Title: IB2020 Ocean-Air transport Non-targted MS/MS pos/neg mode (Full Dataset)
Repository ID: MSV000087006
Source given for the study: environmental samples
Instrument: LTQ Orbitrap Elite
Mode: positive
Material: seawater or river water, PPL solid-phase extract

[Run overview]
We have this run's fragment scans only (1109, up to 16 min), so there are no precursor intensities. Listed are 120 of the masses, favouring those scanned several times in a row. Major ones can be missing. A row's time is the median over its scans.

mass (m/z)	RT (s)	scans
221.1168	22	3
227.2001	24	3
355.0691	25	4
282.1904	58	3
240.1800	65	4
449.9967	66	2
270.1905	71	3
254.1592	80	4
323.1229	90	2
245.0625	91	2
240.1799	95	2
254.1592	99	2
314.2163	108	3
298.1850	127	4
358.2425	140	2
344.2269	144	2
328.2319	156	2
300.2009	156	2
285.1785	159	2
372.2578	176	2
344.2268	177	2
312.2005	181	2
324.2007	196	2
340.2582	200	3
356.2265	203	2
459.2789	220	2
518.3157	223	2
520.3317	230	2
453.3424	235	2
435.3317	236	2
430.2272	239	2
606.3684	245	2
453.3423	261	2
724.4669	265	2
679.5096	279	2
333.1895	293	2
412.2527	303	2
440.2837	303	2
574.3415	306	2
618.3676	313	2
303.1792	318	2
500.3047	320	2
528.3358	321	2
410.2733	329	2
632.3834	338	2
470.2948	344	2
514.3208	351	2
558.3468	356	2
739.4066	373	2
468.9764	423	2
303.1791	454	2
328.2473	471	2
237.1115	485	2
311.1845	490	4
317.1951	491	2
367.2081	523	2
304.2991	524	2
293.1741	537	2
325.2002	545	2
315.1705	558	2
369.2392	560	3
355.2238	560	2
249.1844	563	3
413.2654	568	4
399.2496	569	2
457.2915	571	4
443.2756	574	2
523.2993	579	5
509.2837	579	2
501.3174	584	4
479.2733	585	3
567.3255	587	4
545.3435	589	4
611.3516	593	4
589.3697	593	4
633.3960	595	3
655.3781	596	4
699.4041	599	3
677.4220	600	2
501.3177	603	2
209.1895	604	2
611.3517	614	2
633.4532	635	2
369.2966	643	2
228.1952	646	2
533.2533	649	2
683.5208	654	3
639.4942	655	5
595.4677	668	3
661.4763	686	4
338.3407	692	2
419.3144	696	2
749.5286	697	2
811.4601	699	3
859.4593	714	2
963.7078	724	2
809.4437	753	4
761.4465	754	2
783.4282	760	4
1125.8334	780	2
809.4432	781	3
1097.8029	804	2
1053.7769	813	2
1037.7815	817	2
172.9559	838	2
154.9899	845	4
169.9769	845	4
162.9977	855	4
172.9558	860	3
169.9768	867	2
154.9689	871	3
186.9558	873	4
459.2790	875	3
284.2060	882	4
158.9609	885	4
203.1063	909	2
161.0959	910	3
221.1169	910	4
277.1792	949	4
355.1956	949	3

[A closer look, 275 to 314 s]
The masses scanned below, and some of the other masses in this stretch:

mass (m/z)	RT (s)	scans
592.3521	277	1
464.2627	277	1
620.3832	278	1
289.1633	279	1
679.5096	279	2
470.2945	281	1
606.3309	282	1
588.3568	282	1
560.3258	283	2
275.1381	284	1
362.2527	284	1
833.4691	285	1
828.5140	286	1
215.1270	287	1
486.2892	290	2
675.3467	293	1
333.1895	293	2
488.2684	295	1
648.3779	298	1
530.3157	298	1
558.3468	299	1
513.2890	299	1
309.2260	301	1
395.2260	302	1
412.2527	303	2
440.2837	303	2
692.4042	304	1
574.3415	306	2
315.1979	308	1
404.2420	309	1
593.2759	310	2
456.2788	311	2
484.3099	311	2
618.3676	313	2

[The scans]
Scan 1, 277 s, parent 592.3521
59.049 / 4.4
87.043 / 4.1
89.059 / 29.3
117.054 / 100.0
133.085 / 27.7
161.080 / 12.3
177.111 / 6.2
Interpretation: Likely COC(=O)COCCOCCOCCOCCOCCOCCOCCOCCOCCOCCOCCO (C25H50O14, [M+NH4]+). Estimated probability 0.74. Class: Carboxylic acids and derivatives.
Structure candidates for C25H50O14 [M+NH4]+, most likely first: COC(=O)COCCOCCOCCOCCOCCOCCOCCOCCOCCOCCOCCO, p=74% | something else, p=26%
Peak formulas, by exact mass: m/z 177.111 C8H17O4+ from *CCOCCOCCOCCO | m/z 161.080 C7H13O4+ | m/z 133.085 C6H13O3+ from *CCOCCOCCO | m/z 117.054 C5H9O3+ | m/z 89.059 C4H9O2+ from *CCOCCO | m/z 87.043 C4H7O2+ | m/z 59.049 C3H7O+

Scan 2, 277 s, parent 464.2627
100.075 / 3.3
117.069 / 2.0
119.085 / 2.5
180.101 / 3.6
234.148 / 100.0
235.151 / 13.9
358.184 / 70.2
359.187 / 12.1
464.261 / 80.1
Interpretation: Tentative composition C25H38NO7+. Estimated probability 0.54.
Peak formulas, by exact mass: m/z 464.261 precursor | m/z 358.184 C17H28NO7+ (loss of C8H10) | m/z 234.148 C14H20NO2+

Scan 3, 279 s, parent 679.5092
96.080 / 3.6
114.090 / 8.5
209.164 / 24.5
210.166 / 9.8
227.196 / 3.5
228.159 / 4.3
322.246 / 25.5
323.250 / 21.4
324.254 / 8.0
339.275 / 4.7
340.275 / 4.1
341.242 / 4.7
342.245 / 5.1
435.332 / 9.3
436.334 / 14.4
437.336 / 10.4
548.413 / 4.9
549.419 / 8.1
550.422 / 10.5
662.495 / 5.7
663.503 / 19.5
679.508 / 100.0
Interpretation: Tentative composition C36H67N6O6+. A better scan would help confirm this. Estimated probability 0.79.
Peak formulas, by exact mass: m/z 679.508 precursor | m/z 550.422 C34H54N4O2+• | m/z 548.413 C30H54N5O4+ (loss of C6H13NO2) | m/z 437.336 C25H45N2O4+ | m/z 435.332 C26H45NO4+• | m/z 340.275 C24H36O+• | m/z 322.246 C18H32N3O2+ | m/z 227.196 C10H23N6+ | m/z 209.164 C12H21N2O+ | m/z 114.090 C6H12NO+ | m/z 96.080 C6H10N+

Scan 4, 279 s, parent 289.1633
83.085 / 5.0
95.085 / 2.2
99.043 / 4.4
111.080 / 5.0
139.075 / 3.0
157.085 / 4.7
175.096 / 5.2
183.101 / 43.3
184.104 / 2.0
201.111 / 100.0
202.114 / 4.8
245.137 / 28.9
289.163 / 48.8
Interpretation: Likely formula C14H24O6 ([M+H]+, ion C14H25O6+). Estimated probability 0.96.
Structure candidates for C14H24O6 [M+H]+, most likely first: O=C1CCCCCCC(=O)OCCOCCOCCO1 (in silico), p=16% | something else, p=84%
Peak formulas, by exact mass: m/z 289.163 precursor | m/z 245.137 C12H21O5+ (loss of C2H4O) | m/z 201.111 C10H17O4+ (loss of C4H8O2) | m/z 183.101 C10H15O3+ (loss of C4H10O3) | m/z 175.096 C8H15O4+ (loss of C6H10O2) | m/z 157.085 C8H13O3+ (loss of C6H12O3) | m/z 111.080 C7H11O+ (loss of C7H14O5) | m/z 99.043 C5H7O2+ (loss of C9H18O4) | m/z 83.085 C6H11+

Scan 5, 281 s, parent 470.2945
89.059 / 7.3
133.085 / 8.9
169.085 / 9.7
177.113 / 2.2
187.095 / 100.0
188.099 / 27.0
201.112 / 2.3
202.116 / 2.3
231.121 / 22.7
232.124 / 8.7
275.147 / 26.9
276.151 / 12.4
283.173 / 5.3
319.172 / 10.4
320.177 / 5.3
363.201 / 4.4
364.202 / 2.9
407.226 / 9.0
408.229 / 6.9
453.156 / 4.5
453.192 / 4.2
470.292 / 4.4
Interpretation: Small ions: 169.085 C9H13O3+, 133.085 C6H13O3+, 89.059 C4H9O2+.

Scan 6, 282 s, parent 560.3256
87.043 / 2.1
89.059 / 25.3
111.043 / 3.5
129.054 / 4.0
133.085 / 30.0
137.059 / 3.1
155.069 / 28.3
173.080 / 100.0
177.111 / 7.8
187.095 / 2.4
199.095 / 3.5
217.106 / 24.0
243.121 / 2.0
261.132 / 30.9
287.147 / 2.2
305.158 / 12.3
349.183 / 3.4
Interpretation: Tentatively O=C(O)CCCCC(=O)OCCOCCOCCOCCOCCOCCOCCOCCOCCO or a related isomer (C24H46O13, [M+NH4]+). Estimated probability 0.51.
Structure candidates for C24H46O13 [M+NH4]+, most likely first: O=C(O)CCCCC(=O)OCCOCCOCCOCCOCCOCCOCCOCCOCCO, p=41% | something else, p=59%
Peak formulas, by exact mass: m/z 305.158 C14H25O7+ | m/z 261.132 C12H21O6+ | m/z 217.106 C10H17O5+ | m/z 177.111 C8H17O4+ | m/z 173.080 C8H13O4+ | m/z 155.069 C8H11O3+ | m/z 133.085 C6H13O3+ | m/z 89.059 C4H9O2+

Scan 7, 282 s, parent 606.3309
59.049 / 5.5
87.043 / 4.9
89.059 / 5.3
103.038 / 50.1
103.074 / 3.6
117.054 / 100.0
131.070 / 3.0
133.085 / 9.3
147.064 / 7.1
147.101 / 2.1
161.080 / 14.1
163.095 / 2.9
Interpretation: Likely COC(=O)COCCOCCOCCOCCOCCOCCOCCOCCOCCOCCOCC(=O)O (C25H48O15, [M+NH4]+). Estimated probability 0.71. Class: Carboxylic acids and derivatives.
Structure candidates for C25H48O15 [M+NH4]+, most likely first: COC(=O)COCCOCCOCCOCCOCCOCCOCCOCCOCCOCCOCC(=O)O, p=71% | something else, p=29%
Peak formulas, by exact mass: m/z 161.080 C7H13O4+ from *CCOCCOCC(=O)OC | m/z 147.064 C6H11O4+ | m/z 133.085 C6H13O3+ | m/z 117.054 C5H9O3+ from *CCOCC(=O)OC | m/z 103.038 C4H7O3+ | m/z 89.059 C4H9O2+ | m/z 87.043 C4H7O2+ | m/z 59.049 C3H7O+

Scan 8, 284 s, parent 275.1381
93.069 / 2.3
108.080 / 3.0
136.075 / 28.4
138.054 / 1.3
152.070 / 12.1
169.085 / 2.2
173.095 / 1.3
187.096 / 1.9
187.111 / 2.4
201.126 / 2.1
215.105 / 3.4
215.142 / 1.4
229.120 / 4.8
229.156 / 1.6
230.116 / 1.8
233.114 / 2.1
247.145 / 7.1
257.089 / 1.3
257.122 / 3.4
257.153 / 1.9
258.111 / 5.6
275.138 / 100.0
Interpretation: Tentative composition C15H19N2O3+. Estimated probability 0.63.
Peak formulas, by exact mass: m/z 275.138 precursor | m/z 258.111 C15H16NO3+ (loss of NH3) | m/z 230.116 C14H16NO2+ (loss of CH3NO) | m/z 215.105 C14H15O2+ (loss of CH4N2O) | m/z 201.126 C14H17O+ (loss of CH2N2O2) | m/z 187.111 C13H15O+ (loss of C2H4N2O2) | m/z 173.095 C12H13O+ (loss of C3H6N2O2) | m/z 169.085 C9H13O3+ (loss of C6H6N2) | m/z 152.070 C8H10NO2+ (loss of C7H9NO) | m/z 138.054 C7H8NO2+ (loss of C8H11NO) | m/z 136.075 C8H10NO+ (loss of C7H9NO2) | m/z 108.080 C7H10N+ (loss of C8H9NO3) | m/z 93.069 C7H9+ (loss of C8H10N2O3)

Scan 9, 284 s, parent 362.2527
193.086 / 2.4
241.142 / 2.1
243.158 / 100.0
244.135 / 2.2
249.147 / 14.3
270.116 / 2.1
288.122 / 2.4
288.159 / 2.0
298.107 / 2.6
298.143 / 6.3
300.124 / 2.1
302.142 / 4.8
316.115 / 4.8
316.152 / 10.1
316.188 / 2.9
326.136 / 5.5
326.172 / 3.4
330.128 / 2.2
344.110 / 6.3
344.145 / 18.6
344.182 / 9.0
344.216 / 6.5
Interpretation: Ion formula C18H36NO6+; adduct and structure open. A better scan would help confirm this. Estimated probability 0.94.
Peak formulas, by exact mass: m/z 249.147 C15H21O3+ | m/z 243.158 C13H23O4+ (loss of C5H13NO2)

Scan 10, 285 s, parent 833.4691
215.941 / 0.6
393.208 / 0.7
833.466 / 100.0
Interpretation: Tentatively OCCOCCOCCOCCOCCOCCOCCOCCOCCOCCOCCOCCOCCOCCOCCOCCOCCOCCO (C36H74O19, [M+Na]+). Estimated probability 0.64. Class: Organooxygen compounds. Another ion of the same compound would help confirm this.

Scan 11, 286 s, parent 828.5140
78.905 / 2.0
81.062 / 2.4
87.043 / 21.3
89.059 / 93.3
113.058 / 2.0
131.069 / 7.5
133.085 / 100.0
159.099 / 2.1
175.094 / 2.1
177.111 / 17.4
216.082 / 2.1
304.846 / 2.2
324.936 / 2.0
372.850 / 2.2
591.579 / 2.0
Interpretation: Comes out with scan 10, and the two masses fit one molecule, C36H74O19, as [M+Na]+ there and [M+NH4]+ here. Tentatively OCCOCCOCCOCCOCCOCCOCCOCCOCCOCCOCCOCCOCCOCCOCCOCCOCCOCCO (C36H74O19, [M+NH4]+). Estimated probability 0.69. Class: Organooxygen compounds.
Structure candidates for C36H74O19 [M+NH4]+, most likely first: OCCOCCOCCOCCOCCOCCOCCOCCOCCOCCOCCOCCOCCOCCOCCOCCOCCOCCO, p=69% | something else, p=31%
Peak formulas, by exact mass: m/z 177.111 C8H17O4+ | m/z 133.085 C6H13O3+ | m/z 131.069 C6H11O3+ | m/z 89.059 C4H9O2+ | m/z 87.043 C4H7O2+

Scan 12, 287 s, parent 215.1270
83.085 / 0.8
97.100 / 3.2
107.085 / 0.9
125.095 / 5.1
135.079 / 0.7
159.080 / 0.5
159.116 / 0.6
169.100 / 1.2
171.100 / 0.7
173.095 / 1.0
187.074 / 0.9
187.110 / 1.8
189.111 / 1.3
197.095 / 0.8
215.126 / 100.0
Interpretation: Tentative composition C11H19O4+. Estimated probability 0.68.
Peak formulas, by exact mass: m/z 215.126 precursor | m/z 189.111 C9H17O4+ (loss of C2H2) | m/z 171.100 C9H15O3+ (loss of C2H4O) | m/z 135.079 C9H11O+ | m/z 125.095 C8H13O+ (loss of C3H6O3) | m/z 107.085 C8H11+ (loss of C3H8O4) | m/z 97.100 C7H13+ (loss of C4H6O4) | m/z 83.085 C6H11+ (loss of C5H8O4)

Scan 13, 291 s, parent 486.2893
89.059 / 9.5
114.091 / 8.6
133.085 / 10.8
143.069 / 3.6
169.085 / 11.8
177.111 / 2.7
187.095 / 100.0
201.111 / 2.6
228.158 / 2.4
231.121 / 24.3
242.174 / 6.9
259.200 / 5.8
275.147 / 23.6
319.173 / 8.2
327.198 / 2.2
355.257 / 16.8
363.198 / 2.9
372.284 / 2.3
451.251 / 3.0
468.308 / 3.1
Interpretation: Likely formula C21H40O11 ([M+NH4]+, ion C21H44NO11+). A better scan would help confirm this. Estimated probability 0.88.
Structure candidates for C21H40O11 [M+NH4]+, most likely first: O=C(O)CCCCCC(=O)OCCOCCOCCOCCOCCOCCOCCO (in silico), p=13% | something else, p=87%
Peak formulas, by exact mass: m/z 242.174 C13H24NO3+ | m/z 231.121 C11H19O5+ | m/z 187.095 C9H15O4+ | m/z 169.085 C9H13O3+ | m/z 133.085 C6H13O3+ | m/z 89.059 C4H9O2+

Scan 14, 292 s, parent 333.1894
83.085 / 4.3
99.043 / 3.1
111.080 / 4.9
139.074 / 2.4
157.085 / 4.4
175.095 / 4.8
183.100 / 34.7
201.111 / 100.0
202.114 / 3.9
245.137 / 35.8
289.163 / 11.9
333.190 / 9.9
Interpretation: Likely formula C16H28O7 ([M+H]+, ion C16H29O7+). Estimated probability 0.79.
Structure candidates for C16H28O7 [M+H]+, most likely first: O=C1CCCCCCC(=O)OCCOCCOCCOCCO1 (in silico), p=19% | something else, p=81%
Peak formulas, by exact mass: m/z 333.190 precursor | m/z 289.163 C14H25O6+ (loss of C2H4O) | m/z 245.137 C12H21O5+ (loss of C4H8O2) | m/z 201.111 C10H17O4+ (loss of C6H12O3) | m/z 183.100 C10H15O3+ (loss of C6H14O4) | m/z 175.095 C8H15O4+ (loss of C8H14O3) | m/z 157.085 C8H13O3+ (loss of C8H16O4) | m/z 111.080 C7H11O+ | m/z 83.085 C6H11+

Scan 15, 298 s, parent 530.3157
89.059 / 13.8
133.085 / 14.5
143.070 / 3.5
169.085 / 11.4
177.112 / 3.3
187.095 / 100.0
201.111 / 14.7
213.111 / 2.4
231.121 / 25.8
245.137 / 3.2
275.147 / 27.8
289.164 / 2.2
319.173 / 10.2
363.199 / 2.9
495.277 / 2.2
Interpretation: Likely formula C23H44O12 ([M+NH4]+, ion C23H48NO12+). Estimated probability 0.97.
Structure candidates for C23H44O12 [M+NH4]+, most likely first: O=C(O)CCCCCC(=O)OCCOCCOCCOCCOCCOCCOCCOCCO (in silico), p=16% | something else, p=84%
Peak formulas, by exact mass: m/z 275.147 C13H23O6+ | m/z 231.121 C11H19O5+ | m/z 201.111 C10H17O4+ | m/z 187.095 C9H15O4+ | m/z 169.085 C9H13O3+ | m/z 133.085 C6H13O3+ | m/z 89.059 C4H9O2+

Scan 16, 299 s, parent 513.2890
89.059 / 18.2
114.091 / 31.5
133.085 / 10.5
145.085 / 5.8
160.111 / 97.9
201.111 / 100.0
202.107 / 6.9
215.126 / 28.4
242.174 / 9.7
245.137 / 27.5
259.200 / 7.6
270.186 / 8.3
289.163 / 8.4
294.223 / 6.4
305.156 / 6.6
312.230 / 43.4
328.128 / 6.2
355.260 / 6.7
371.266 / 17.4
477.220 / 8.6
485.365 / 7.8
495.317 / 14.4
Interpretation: Ion formula C23H45O12+; adduct and structure open. Another ion of the same compound would help confirm this.

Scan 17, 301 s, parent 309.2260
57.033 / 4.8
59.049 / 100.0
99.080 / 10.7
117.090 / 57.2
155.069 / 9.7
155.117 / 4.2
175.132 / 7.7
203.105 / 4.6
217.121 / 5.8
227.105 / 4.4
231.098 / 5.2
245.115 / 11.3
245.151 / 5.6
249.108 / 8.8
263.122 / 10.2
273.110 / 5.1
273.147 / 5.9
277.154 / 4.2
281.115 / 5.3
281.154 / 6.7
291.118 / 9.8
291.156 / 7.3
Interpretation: Likely PPG (5), CC(O)COC(C)COC(C)COC(C)COC(C)CO or a close isomer (C15H32O6, [M+H]+). Estimated probability 0.75. Class: Organooxygen compounds.
Structure candidates for C15H32O6 [M+H]+, most likely first: PPG (5), CC(O)COC(C)COC(C)COC(C)COC(C)CO, p=43% | CC(O)COC(C)COCC(C)OCC(C)OCC(C)O, p=10% | CC(O)COCC(C)OC(C)COCC(C)OC(C)CO, p=4% | something else, p=43%
Peak formulas, by exact mass: m/z 175.132 C9H19O3+ (loss of C6H14O3) | m/z 155.069 C8H11O3+ | m/z 117.090 C6H13O2+ (loss of C9H20O4) | m/z 99.080 C6H11O+ | m/z 59.049 C3H7O+ | m/z 57.033 C3H5O+

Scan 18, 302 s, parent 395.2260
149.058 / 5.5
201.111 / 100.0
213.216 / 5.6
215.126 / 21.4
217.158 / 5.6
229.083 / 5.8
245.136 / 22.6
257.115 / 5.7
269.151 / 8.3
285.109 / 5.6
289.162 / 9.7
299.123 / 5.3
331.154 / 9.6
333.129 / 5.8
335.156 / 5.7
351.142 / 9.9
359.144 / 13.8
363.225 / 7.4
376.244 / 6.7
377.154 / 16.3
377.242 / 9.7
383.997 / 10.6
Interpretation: Tentative composition C18H35O9+. Another ion of the same compound would help confirm this. Estimated probability 0.89.
Peak formulas, by exact mass: m/z 289.162 C14H25O6+ (loss of C4H10O3) | m/z 245.136 C12H21O5+ (loss of C6H14O4) | m/z 217.158 C15H21O+ | m/z 215.126 C11H19O4+ (loss of C7H16O5) | m/z 201.111 C10H17O4+ (loss of C8H18O5) | m/z 149.058 C9H9O2+

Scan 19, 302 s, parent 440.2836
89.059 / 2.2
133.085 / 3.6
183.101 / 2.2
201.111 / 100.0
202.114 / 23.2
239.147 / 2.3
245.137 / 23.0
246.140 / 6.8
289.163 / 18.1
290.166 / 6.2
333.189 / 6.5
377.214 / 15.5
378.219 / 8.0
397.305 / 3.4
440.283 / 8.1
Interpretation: Likely formula C20H38O9 ([M+NH4]+, ion C20H42NO9+). Estimated probability 0.70.
Structure candidates for C20H38O9 [M+NH4]+, most likely first: CCOCCOCCOCCOCCOCCOC(=O)CCCCCCC(=O)O (in silico), p=12% | CCOCCOCCOC(=O)CCCCCCC(=O)OCCOCCOCCO (in silico), p=5% | something else, p=83%
Peak formulas, by exact mass: m/z 440.283 precursor | m/z 377.214 C18H33O8+ | m/z 201.111 C10H17O4+

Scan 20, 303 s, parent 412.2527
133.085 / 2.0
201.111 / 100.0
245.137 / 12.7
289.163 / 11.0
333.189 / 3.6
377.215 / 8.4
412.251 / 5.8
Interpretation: Likely formula C18H34O9 ([M+NH4]+, ion C18H38NO9+). Estimated probability 0.93.
Structure candidates for C18H34O9 [M+NH4]+, most likely first: O=C(O)CCCCCCC(=O)OCCOCCOCCOCCOCCO (in silico), p=20% | something else, p=80%
Peak formulas, by exact mass: m/z 412.251 precursor | m/z 377.215 C18H33O8+ (loss of H2O + NH3) | m/z 201.111 C10H17O4+

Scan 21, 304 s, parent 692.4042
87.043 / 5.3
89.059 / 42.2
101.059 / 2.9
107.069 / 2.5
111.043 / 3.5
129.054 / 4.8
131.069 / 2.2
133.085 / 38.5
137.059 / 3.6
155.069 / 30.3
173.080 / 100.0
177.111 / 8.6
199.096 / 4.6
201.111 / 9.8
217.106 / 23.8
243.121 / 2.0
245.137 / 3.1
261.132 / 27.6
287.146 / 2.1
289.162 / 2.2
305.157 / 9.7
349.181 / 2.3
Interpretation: Tentatively O=C(O)CCCCC(=O)OCCOCCOCCOCCOCCOCCOCCOCCOCCOCCOCCOCCO or a related isomer (C30H58O16, [M+NH4]+). Estimated probability 0.51.
Structure candidates for C30H58O16 [M+NH4]+, most likely first: O=C(O)CCCCC(=O)OCCOCCOCCOCCOCCOCCOCCOCCOCCOCCOCCOCCO, p=37% | something else, p=63%
Peak formulas, by exact mass: m/z 305.157 C14H25O7+ | m/z 261.132 C12H21O6+ | m/z 217.106 C10H17O5+ | m/z 201.111 C10H17O4+ | m/z 199.096 C10H15O4+ | m/z 177.111 C8H17O4+ | m/z 173.080 C8H13O4+ | m/z 155.069 C8H11O3+ | m/z 133.085 C6H13O3+ | m/z 129.054 C6H9O3+ | m/z 89.059 C4H9O2+ | m/z 87.043 C4H7O2+

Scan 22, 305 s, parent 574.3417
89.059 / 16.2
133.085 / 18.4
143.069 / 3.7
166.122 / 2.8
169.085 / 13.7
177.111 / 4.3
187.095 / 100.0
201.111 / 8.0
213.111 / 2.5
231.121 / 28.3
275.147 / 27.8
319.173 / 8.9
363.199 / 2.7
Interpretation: Likely formula C25H48O13 ([M+NH4]+, ion C25H52NO13+). Estimated probability 0.95.
Structure candidates for C25H48O13 [M+NH4]+, most likely first: O=C(O)CCCCCC(=O)OCCOCCOCCOCCOCCOCCOCCOCCOCCO (in silico), p=19% | something else, p=81%
Peak formulas, by exact mass: m/z 275.147 C13H23O6+ | m/z 231.121 C11H19O5+ | m/z 201.111 C10H17O4+ | m/z 187.095 C9H15O4+ | m/z 177.111 C8H17O4+ | m/z 169.085 C9H13O3+ | m/z 133.085 C6H13O3+ | m/z 89.059 C4H9O2+

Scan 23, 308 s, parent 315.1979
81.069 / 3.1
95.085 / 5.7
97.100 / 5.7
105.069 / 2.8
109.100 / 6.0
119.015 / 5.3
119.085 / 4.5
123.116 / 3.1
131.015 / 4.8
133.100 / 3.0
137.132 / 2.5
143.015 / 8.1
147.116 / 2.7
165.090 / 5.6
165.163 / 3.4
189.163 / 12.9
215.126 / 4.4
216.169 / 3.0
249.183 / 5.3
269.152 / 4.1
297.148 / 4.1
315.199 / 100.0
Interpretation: Small ions: 165.163 C12H21+, 137.132 C10H17+, 123.116 C9H15+, 109.100 C8H13+, 105.069 C8H9+, 97.100 C7H13+, 95.085 C7H11+, 81.069 C6H9+. Formula candidates: C17H31O3S+, score 0.49.

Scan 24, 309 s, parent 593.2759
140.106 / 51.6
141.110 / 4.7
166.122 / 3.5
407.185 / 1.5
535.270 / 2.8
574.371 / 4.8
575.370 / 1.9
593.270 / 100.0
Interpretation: Small ions: 166.122 C10H16NO+, 140.106 C8H14NO+.

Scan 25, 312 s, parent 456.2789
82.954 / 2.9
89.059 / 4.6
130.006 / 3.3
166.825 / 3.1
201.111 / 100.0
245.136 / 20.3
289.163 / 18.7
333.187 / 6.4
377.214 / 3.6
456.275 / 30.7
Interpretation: Likely formula C20H38O10 ([M+NH4]+, ion C20H42NO10+). A better scan would help confirm this. Estimated probability 0.92.
Structure candidates for C20H38O10 [M+NH4]+, most likely first: O=C(O)CCCCCCC(=O)OCCOCCOCCOCCOCCOCCO (in silico), p=16% | something else, p=84%
Peak formulas, by exact mass: m/z 456.275 precursor | m/z 245.136 C12H21O5+ | m/z 201.111 C10H17O4+ | m/z 89.059 C4H9O2+

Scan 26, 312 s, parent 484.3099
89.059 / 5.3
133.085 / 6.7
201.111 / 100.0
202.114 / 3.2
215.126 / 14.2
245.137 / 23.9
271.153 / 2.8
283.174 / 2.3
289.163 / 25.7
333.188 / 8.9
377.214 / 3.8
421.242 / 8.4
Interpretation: Tentative composition C22H46NO10+. Estimated probability 0.65.
Peak formulas, by exact mass: m/z 421.242 C20H37O9+ | m/z 245.137 C12H21O5+ | m/z 215.126 C11H19O4+ | m/z 201.111 C10H17O4+ | m/z 133.085 C6H13O3+ | m/z 89.059 C4H9O2+

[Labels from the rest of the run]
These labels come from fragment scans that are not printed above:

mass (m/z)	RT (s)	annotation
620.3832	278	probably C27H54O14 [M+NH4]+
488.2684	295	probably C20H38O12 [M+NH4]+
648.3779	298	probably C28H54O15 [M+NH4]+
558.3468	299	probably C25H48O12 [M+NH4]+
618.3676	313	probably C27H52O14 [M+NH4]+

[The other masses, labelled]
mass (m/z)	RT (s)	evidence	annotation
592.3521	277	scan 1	likely COC(=O)COCCOCCOCCOCCOCCOCCOCCOCCOCCOCCOCCO, C25H50O14 [M+NH4]+, usually a lab contaminant
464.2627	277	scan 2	tentatively C25H38NO7+
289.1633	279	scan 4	probably C14H24O6 [M+H]+
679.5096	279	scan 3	tentatively C36H67N6O6+
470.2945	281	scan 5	not assigned
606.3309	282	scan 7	likely COC(=O)COCCOCCOCCOCCOCCOCCOCCOCCOCCOCCOCC(=O)O, C25H48O15 [M+NH4]+, usually a lab contaminant
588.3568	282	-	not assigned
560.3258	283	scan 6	tentatively O=C(O)CCCCC(=O)OCCOCCOCCOCCOCCOCCOCCOCCOCCO or an isomer, C24H46O13 [M+NH4]+, usually a lab contaminant
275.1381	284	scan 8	tentatively C15H19N2O3+
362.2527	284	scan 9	probably C18H36NO6+
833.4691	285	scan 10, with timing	probably [M+Na]+ of the molecule that gives 828.5140 (C36H74O19), usually a lab contaminant
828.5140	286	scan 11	tentatively OCCOCCOCCOCCOCCOCCOCCOCCOCCOCCOCCOCCOCCOCCOCCOCCOCCOCCO, C36H74O19 [M+NH4]+, usually a lab contaminant
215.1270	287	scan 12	tentatively C11H19O4+
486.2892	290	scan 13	probably C21H40O11 [M+NH4]+
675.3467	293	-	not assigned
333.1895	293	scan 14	probably C16H28O7 [M+H]+
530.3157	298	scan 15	probably C23H44O12 [M+NH4]+
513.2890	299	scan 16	probably C23H45O12+
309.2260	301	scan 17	likely PPG (5) or an isomer, C15H32O6 [M+H]+, usually a lab contaminant
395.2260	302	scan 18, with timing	probably [M+H]+ of the molecule that gives 412.2527 (C18H34O9), in a PEG-type series, so probably a contaminant
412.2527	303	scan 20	probably C18H34O9 [M+NH4]+, in a PEG-type series, so probably a contaminant
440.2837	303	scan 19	probably C20H38O9 [M+NH4]+, in a PEG-type series, so probably a contaminant
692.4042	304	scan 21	tentatively O=C(O)CCCCC(=O)OCCOCCOCCOCCOCCOCCOCCOCCOCCOCCOCCOCCO or an isomer, C30H58O16 [M+NH4]+, usually a lab contaminant
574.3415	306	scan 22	probably C25H48O13 [M+NH4]+
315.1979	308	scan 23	not assigned
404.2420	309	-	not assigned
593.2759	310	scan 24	not assigned
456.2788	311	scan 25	probably C20H38O10 [M+NH4]+, in a PEG-type series, so probably a contaminant
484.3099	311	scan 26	tentatively C22H46NO10+, in a PEG-type series, so probably a contaminant

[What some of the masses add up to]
- At 286 s, 2 masses probably come from one molecule, tentatively OCCOCCOCCOCCOCCOCCOCCOCCOCCOCCOCCOCCOCCOCCOCCOCCOCCOCCO (C36H74O19), usually a lab contaminant: 828.5140 [M+NH4]+ and 833.4691 [M+Na]+.
- At 303 s, 2 masses probably come from one molecule, C18H34O9, in a PEG-type series, so probably a contaminant: 412.2527 [M+NH4]+ and 395.2260 [M+H]+.